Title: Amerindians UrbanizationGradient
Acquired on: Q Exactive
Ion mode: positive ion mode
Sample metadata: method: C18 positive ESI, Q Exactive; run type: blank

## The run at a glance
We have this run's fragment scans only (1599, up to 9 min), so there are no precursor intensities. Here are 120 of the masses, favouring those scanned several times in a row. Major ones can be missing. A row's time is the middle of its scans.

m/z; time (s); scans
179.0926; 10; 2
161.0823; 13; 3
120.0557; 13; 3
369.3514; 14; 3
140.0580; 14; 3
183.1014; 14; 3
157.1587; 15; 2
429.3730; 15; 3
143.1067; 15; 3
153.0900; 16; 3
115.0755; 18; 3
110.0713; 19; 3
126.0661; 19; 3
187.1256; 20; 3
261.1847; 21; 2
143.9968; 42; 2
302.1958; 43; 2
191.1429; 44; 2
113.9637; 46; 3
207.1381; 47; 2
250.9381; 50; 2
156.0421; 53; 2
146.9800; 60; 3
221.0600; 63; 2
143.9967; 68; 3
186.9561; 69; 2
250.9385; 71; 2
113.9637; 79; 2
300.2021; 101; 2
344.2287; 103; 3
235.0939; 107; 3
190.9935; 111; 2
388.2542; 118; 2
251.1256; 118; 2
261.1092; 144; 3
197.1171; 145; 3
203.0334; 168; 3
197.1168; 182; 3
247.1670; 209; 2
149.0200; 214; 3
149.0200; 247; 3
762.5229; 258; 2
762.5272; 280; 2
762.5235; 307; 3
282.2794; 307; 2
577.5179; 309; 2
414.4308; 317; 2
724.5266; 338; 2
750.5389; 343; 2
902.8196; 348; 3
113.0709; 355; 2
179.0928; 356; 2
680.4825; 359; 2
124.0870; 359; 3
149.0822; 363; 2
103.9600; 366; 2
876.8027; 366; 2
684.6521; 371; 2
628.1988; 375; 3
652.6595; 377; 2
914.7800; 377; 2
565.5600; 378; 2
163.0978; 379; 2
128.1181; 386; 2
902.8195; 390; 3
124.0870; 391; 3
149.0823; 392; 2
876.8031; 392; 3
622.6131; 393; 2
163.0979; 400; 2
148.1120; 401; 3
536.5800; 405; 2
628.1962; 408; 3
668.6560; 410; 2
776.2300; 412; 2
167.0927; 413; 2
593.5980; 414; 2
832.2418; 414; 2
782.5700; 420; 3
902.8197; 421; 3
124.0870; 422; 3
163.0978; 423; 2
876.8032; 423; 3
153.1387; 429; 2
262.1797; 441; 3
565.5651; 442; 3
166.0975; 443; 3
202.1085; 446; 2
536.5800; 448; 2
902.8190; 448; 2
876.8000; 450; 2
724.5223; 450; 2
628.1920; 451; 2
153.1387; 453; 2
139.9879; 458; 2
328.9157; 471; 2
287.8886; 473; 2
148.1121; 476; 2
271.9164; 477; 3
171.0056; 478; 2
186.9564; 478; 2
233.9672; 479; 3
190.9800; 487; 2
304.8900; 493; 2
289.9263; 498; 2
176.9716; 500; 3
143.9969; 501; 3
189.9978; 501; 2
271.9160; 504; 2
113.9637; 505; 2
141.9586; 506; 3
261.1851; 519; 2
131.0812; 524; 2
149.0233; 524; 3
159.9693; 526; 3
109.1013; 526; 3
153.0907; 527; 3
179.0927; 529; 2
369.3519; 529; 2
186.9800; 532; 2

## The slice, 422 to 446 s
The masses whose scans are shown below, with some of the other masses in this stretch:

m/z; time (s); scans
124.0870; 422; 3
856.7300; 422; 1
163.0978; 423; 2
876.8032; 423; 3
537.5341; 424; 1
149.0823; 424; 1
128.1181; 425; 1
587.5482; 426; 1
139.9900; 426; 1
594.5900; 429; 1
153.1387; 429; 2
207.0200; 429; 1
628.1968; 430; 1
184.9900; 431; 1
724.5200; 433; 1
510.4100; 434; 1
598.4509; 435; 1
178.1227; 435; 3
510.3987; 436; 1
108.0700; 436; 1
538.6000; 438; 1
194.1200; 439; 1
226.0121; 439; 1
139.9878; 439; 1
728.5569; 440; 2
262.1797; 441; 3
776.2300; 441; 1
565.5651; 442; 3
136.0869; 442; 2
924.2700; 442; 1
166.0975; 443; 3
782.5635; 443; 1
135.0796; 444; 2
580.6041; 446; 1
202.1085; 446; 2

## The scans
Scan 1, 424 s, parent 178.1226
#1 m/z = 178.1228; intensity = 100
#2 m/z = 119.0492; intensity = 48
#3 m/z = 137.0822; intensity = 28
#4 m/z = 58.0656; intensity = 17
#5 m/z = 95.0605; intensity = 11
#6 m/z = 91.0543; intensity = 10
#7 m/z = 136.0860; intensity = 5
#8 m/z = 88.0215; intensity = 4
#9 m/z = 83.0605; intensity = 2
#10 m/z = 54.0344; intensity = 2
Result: Ion C11H16NO+, likely [M]+ of C11H16NO; structure open.
Annotated peaks:
- 178.1228 precursor
- 119.0492 C8H7O+ (loss of C3H9N)
- 91.0543 C7H7+ (loss of C4H9NO)
- 58.0656 C3H8N+
- 54.0344 C3H4N+
Chance of each structure for C11H16NO [M]+:
- (2-formylphenyl)methyl-trimethylazanium, C[N+](C)(C)Cc1ccccc1C=O: 22%
- trimethyl(phenacyl)azanium, C[N+](C)(C)CC(=O)c1ccccc1: 18%
- (3-formylphenyl)methyl-trimethylazanium, C[N+](C)(C)Cc1cccc(C=O)c1: 16%
- (4-formylphenyl)methyl-trimethylazanium, C[N+](C)(C)Cc1ccc(C=O)cc1: 5%
- none of these: 39%

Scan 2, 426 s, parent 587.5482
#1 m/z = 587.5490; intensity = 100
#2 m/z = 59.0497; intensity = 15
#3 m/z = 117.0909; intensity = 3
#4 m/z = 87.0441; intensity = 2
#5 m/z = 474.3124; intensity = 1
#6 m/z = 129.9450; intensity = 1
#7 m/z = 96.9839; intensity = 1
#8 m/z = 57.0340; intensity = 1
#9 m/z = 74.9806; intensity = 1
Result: [M+Na]+ of C36H72N2O2; a weak lead is N-[2-(hexadecanoylamino)ethyl]octadecanamide, CCCCCCCCCCCCCCCCCC(=O)NCCNC(=O)CCCCCCCCCCCCCCC or something close to it. Another ion of the same compound would help confirm this.
Annotated peaks:
- 587.5490 precursor
- 117.0909 C6H13O2+
- 87.0441 C4H7O2+
- 59.0497 C3H7O+
- 57.0340 C3H5O+

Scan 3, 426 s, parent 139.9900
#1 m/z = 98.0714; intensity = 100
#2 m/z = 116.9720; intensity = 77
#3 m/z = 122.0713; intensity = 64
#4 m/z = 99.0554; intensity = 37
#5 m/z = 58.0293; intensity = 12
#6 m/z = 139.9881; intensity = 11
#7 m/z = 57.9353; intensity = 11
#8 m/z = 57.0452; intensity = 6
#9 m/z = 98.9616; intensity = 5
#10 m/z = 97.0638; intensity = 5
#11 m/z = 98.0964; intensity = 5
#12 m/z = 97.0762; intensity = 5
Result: Unknown.

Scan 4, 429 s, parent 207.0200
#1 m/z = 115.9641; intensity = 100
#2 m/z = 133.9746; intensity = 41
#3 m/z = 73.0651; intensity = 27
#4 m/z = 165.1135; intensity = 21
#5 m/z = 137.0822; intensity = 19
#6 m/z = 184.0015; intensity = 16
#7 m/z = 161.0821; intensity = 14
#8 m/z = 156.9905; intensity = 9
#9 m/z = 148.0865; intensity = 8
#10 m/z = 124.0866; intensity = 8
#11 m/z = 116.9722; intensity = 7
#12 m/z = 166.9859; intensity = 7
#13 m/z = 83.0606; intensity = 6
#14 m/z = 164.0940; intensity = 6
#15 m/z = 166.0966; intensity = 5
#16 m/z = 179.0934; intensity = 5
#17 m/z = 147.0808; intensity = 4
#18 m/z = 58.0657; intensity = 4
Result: No confident match or formula.

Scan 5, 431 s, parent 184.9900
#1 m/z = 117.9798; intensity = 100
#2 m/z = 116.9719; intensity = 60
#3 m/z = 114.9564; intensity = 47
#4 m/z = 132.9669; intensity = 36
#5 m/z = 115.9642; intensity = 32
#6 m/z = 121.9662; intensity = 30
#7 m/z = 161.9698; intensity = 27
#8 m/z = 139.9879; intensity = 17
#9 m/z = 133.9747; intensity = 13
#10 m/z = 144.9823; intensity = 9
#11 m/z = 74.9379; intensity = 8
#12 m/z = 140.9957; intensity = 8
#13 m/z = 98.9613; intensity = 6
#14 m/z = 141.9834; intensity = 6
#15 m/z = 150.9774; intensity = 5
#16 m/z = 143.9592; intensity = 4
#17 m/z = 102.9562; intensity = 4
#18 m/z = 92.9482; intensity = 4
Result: Reads as inorganic or metal-containing ion.

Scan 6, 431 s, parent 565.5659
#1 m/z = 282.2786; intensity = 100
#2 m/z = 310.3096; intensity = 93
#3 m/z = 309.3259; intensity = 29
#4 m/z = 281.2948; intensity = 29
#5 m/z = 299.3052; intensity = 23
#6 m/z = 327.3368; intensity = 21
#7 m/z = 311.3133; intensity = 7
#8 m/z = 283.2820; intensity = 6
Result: [M+H]+ of C36H72N2O2; probably N-[2-(hexadecanoylamino)ethyl]octadecanamide, CCCCCCCCCCCCCCCCCC(=O)NCCNC(=O)CCCCCCCCCCCCCCC or a near isomer.
Annotated peaks:
- 327.3368 C20H43N2O+
- 310.3096 C20H40NO+
- 309.3259 C20H41N2+
- 299.3052 C18H39N2O+
- 282.2786 C18H36NO+
- 281.2948 C18H37N2+

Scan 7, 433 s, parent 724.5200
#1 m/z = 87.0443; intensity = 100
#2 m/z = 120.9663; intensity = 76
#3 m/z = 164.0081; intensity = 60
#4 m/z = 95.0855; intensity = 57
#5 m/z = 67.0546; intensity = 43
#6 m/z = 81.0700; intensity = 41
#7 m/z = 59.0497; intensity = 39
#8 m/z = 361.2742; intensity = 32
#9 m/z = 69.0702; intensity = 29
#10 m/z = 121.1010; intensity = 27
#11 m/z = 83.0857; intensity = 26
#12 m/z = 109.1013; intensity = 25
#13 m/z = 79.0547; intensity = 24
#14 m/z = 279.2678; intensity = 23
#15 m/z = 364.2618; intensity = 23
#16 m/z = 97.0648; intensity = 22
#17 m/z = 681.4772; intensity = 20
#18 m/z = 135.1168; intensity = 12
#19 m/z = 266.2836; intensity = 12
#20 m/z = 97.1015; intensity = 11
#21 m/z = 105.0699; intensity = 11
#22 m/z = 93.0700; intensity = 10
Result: A weak lead: PE O-34:2, C39H76NO7P, [M+Na]+.
Annotated peaks:
- 361.2742 C23H37O3+
- 266.2836 C18H36N+
- 164.0081 C2H8NNaO4P+
- 135.1168 C10H15+
- 121.1010 C9H13+
- 109.1013 C8H13+
- 105.0699 C8H9+
- 97.1015 C7H13+
- 97.0648 C6H9O+
- 95.0855 C7H11+
- 93.0700 C7H9+
- 87.0443 C4H7O2+
- 83.0857 C6H11+
- 81.0700 C6H9+
- 79.0547 C6H7+
- 69.0702 C5H9+
- 67.0546 C5H7+
- 59.0497 C3H7O+

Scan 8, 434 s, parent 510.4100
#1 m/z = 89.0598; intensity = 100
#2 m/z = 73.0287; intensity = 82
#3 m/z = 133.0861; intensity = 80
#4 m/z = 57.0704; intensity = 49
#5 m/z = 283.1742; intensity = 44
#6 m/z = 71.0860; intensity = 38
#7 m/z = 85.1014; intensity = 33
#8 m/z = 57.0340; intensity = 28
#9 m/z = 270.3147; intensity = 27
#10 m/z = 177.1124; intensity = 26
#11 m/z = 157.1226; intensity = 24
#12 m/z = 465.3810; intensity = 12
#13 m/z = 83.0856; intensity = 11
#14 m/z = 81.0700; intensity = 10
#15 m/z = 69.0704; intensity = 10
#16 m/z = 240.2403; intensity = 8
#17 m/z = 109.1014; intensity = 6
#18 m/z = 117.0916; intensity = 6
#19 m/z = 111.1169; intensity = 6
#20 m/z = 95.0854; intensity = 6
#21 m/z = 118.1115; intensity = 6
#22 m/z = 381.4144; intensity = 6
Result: Low-mass fragments fit 117.0916 C6H13O2+, 111.1169 C8H15+, 109.1014 C8H13+, 95.0854 C7H11+, 89.0598 C4H9O2+, 85.1014 C6H13+, 83.0856 C6H11+, 81.0700 C6H9+, 73.0287 C3H5O2+, 71.0860 C5H11+, 69.0704 C5H9+, 57.0704 C4H9+, 57.0340 C3H5O+. Often a marker: 89.0598 (polyethylene glycol unit); isomers are possible.

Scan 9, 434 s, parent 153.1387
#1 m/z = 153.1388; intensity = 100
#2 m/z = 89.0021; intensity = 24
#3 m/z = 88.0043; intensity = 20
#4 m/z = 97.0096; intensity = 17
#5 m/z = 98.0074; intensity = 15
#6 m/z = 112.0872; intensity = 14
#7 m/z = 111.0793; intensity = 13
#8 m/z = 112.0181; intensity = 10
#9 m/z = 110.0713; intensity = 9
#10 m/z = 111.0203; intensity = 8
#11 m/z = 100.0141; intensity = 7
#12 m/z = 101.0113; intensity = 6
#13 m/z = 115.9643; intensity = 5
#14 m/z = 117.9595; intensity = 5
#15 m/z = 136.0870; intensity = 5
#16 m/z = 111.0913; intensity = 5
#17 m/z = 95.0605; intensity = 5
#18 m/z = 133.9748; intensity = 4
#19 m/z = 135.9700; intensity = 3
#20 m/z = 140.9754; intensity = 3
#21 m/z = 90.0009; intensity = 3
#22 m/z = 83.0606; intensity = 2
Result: Ion formula probably C9H17N2+. Another ion of the same compound would help confirm this.

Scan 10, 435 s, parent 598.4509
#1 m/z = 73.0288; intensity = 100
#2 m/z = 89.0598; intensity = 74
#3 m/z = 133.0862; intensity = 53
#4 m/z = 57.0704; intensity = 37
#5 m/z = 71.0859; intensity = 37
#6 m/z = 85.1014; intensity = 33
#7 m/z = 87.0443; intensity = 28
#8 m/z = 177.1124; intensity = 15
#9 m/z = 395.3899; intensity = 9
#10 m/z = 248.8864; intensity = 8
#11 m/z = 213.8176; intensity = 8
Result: Ion formula probably C30H64NO10+.
Annotated peaks:
- 177.1124 C8H17O4+
- 133.0862 C6H13O3+
- 89.0598 C4H9O2+
- 87.0443 C4H7O2+
- 85.1014 C6H13+
- 73.0288 C3H5O2+
- 71.0859 C5H11+
- 57.0704 C4H9+
Chance of each structure for C30H60O10 [M+NH4]+:
- CCCCCCCCCCCCCC(=O)OCCOCCOCCOCCOCCOCCOCCOCCO: 16%
- CCCCCCCCCCCCOCCOCCOCCOCCOCCOCCOCCOCCOC(C)=O: 3%
- none of these: 81%

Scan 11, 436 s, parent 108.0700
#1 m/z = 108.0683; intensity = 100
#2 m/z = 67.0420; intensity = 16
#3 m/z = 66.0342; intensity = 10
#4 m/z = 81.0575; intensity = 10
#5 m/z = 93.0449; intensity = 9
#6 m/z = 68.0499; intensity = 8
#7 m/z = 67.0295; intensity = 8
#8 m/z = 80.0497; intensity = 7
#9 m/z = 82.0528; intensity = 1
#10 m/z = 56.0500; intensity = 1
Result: Low-mass fragments fit 93.0449 C5H5N2+, 80.0497 C5H6N+, 68.0499 C4H6N+, 67.0295 C3H3N2+, 66.0342 C4H4N+.

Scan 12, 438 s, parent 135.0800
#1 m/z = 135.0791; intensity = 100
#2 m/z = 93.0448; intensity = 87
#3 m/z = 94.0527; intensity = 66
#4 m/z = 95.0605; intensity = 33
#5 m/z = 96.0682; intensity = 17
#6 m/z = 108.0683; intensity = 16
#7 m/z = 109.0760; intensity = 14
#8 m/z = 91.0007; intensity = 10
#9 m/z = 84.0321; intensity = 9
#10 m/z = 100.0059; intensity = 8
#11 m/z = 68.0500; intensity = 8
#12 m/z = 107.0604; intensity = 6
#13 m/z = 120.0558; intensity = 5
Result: Precursor loses HCN to 108.0683. Low-mass fragments fit 107.0604 C6H7N2+, 95.0605 C5H7N2+, 93.0448 C5H5N2+, 68.0500 C4H6N+.

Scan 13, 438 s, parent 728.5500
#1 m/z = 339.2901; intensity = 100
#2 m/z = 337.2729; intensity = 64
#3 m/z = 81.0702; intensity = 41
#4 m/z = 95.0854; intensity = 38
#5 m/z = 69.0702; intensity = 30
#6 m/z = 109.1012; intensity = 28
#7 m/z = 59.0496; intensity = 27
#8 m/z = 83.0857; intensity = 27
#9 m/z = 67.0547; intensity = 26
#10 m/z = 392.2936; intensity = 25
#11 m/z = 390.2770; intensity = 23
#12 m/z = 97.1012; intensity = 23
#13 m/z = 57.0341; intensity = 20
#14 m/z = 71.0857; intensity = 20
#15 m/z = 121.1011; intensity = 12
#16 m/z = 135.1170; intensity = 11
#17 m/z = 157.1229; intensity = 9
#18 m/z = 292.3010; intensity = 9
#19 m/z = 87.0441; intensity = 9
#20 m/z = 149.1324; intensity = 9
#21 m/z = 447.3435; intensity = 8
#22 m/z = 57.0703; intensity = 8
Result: Low-mass fragments fit 157.1229 C9H17O2+, 149.1324 C11H17+, 135.1170 C10H15+, 121.1011 C9H13+, 109.1012 C8H13+, 97.1012 C7H13+, 95.0854 C7H11+, 87.0441 C4H7O2+, 83.0857 C6H11+, 81.0702 C6H9+, 71.0857 C5H11+, 69.0702 C5H9+, 67.0547 C5H7+, 59.0496 C3H7O+, 57.0703 C4H9+, 57.0341 C3H5O+. Formula candidates: C44H74NO7+, score 0.10.

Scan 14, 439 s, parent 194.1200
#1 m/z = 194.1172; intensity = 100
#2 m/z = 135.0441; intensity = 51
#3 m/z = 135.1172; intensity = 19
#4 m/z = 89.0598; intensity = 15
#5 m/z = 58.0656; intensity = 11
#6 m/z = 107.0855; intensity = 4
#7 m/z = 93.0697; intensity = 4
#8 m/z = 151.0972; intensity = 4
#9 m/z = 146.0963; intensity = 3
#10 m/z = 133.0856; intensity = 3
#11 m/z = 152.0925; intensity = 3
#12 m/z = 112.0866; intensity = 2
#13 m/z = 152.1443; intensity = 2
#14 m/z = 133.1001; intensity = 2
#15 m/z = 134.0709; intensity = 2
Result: Ion C11H16NO2+, likely [M+H]+ of C11H15NO2; structure open.
Annotated peaks:
- 194.1172 precursor
- 146.0963 C10H12N+ (loss of CH4O2)
- 135.1172 C10H15+ (loss of CHNO2)
- 135.0441 C8H7O2+ (loss of C3H9N)
- 107.0855 C8H11+ (loss of C3H5NO2)
- 93.0697 C7H9+
- 58.0656 C3H8N+

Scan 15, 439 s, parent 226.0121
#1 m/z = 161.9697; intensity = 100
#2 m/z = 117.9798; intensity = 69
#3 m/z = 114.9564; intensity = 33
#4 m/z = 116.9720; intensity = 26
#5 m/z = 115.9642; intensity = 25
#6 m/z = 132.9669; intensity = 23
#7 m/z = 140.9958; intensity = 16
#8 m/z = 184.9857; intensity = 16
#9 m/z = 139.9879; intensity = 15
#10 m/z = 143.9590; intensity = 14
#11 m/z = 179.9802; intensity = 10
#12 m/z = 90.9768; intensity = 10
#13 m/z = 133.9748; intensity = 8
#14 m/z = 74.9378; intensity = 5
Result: Reads as inorganic or metal-containing ion.

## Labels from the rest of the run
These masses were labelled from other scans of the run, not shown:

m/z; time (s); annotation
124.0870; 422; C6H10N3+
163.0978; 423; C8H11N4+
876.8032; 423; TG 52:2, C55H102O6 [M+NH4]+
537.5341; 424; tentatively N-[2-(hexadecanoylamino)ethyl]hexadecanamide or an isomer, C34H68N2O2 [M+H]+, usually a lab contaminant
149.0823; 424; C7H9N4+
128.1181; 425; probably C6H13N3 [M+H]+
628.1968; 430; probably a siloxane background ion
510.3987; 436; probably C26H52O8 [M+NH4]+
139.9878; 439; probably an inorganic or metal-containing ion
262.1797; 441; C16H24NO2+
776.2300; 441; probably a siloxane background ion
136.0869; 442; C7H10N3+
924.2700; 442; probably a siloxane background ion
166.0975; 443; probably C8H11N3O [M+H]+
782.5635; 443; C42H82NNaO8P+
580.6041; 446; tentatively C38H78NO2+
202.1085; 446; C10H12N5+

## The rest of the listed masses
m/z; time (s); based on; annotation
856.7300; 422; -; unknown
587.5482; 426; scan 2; tentatively N-[2-(hexadecanoylamino)ethyl]octadecanamide or an isomer, C36H72N2O2 [M+Na]+, usually a lab contaminant
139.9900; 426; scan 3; unknown
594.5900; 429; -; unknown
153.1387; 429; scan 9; tentatively C9H17N2+
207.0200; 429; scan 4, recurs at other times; unknown (perhaps background, or a peak's tail)
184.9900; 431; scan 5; probably an inorganic or metal-containing ion
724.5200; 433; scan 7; tentatively PE O-34:2, C39H76NO7P [M+Na]+
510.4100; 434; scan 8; unknown
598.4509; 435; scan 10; tentatively C30H64NO10+
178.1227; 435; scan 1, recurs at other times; probably C11H16NO [M]+ (perhaps background, or a peak's tail)
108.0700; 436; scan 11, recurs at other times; unknown (perhaps background, or a peak's tail)
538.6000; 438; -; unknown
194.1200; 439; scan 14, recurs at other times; probably C11H15NO2 [M+H]+ (perhaps background, or a peak's tail)
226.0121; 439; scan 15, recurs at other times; probably an inorganic or metal-containing ion (perhaps background, or a peak's tail)
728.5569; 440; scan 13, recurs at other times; unknown (perhaps background, or a peak's tail)
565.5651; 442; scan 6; likely N-[2-(hexadecanoylamino)ethyl]octadecanamide or an isomer, C36H72N2O2 [M+H]+, usually a lab contaminant
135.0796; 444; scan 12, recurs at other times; unknown (perhaps background, or a peak's tail)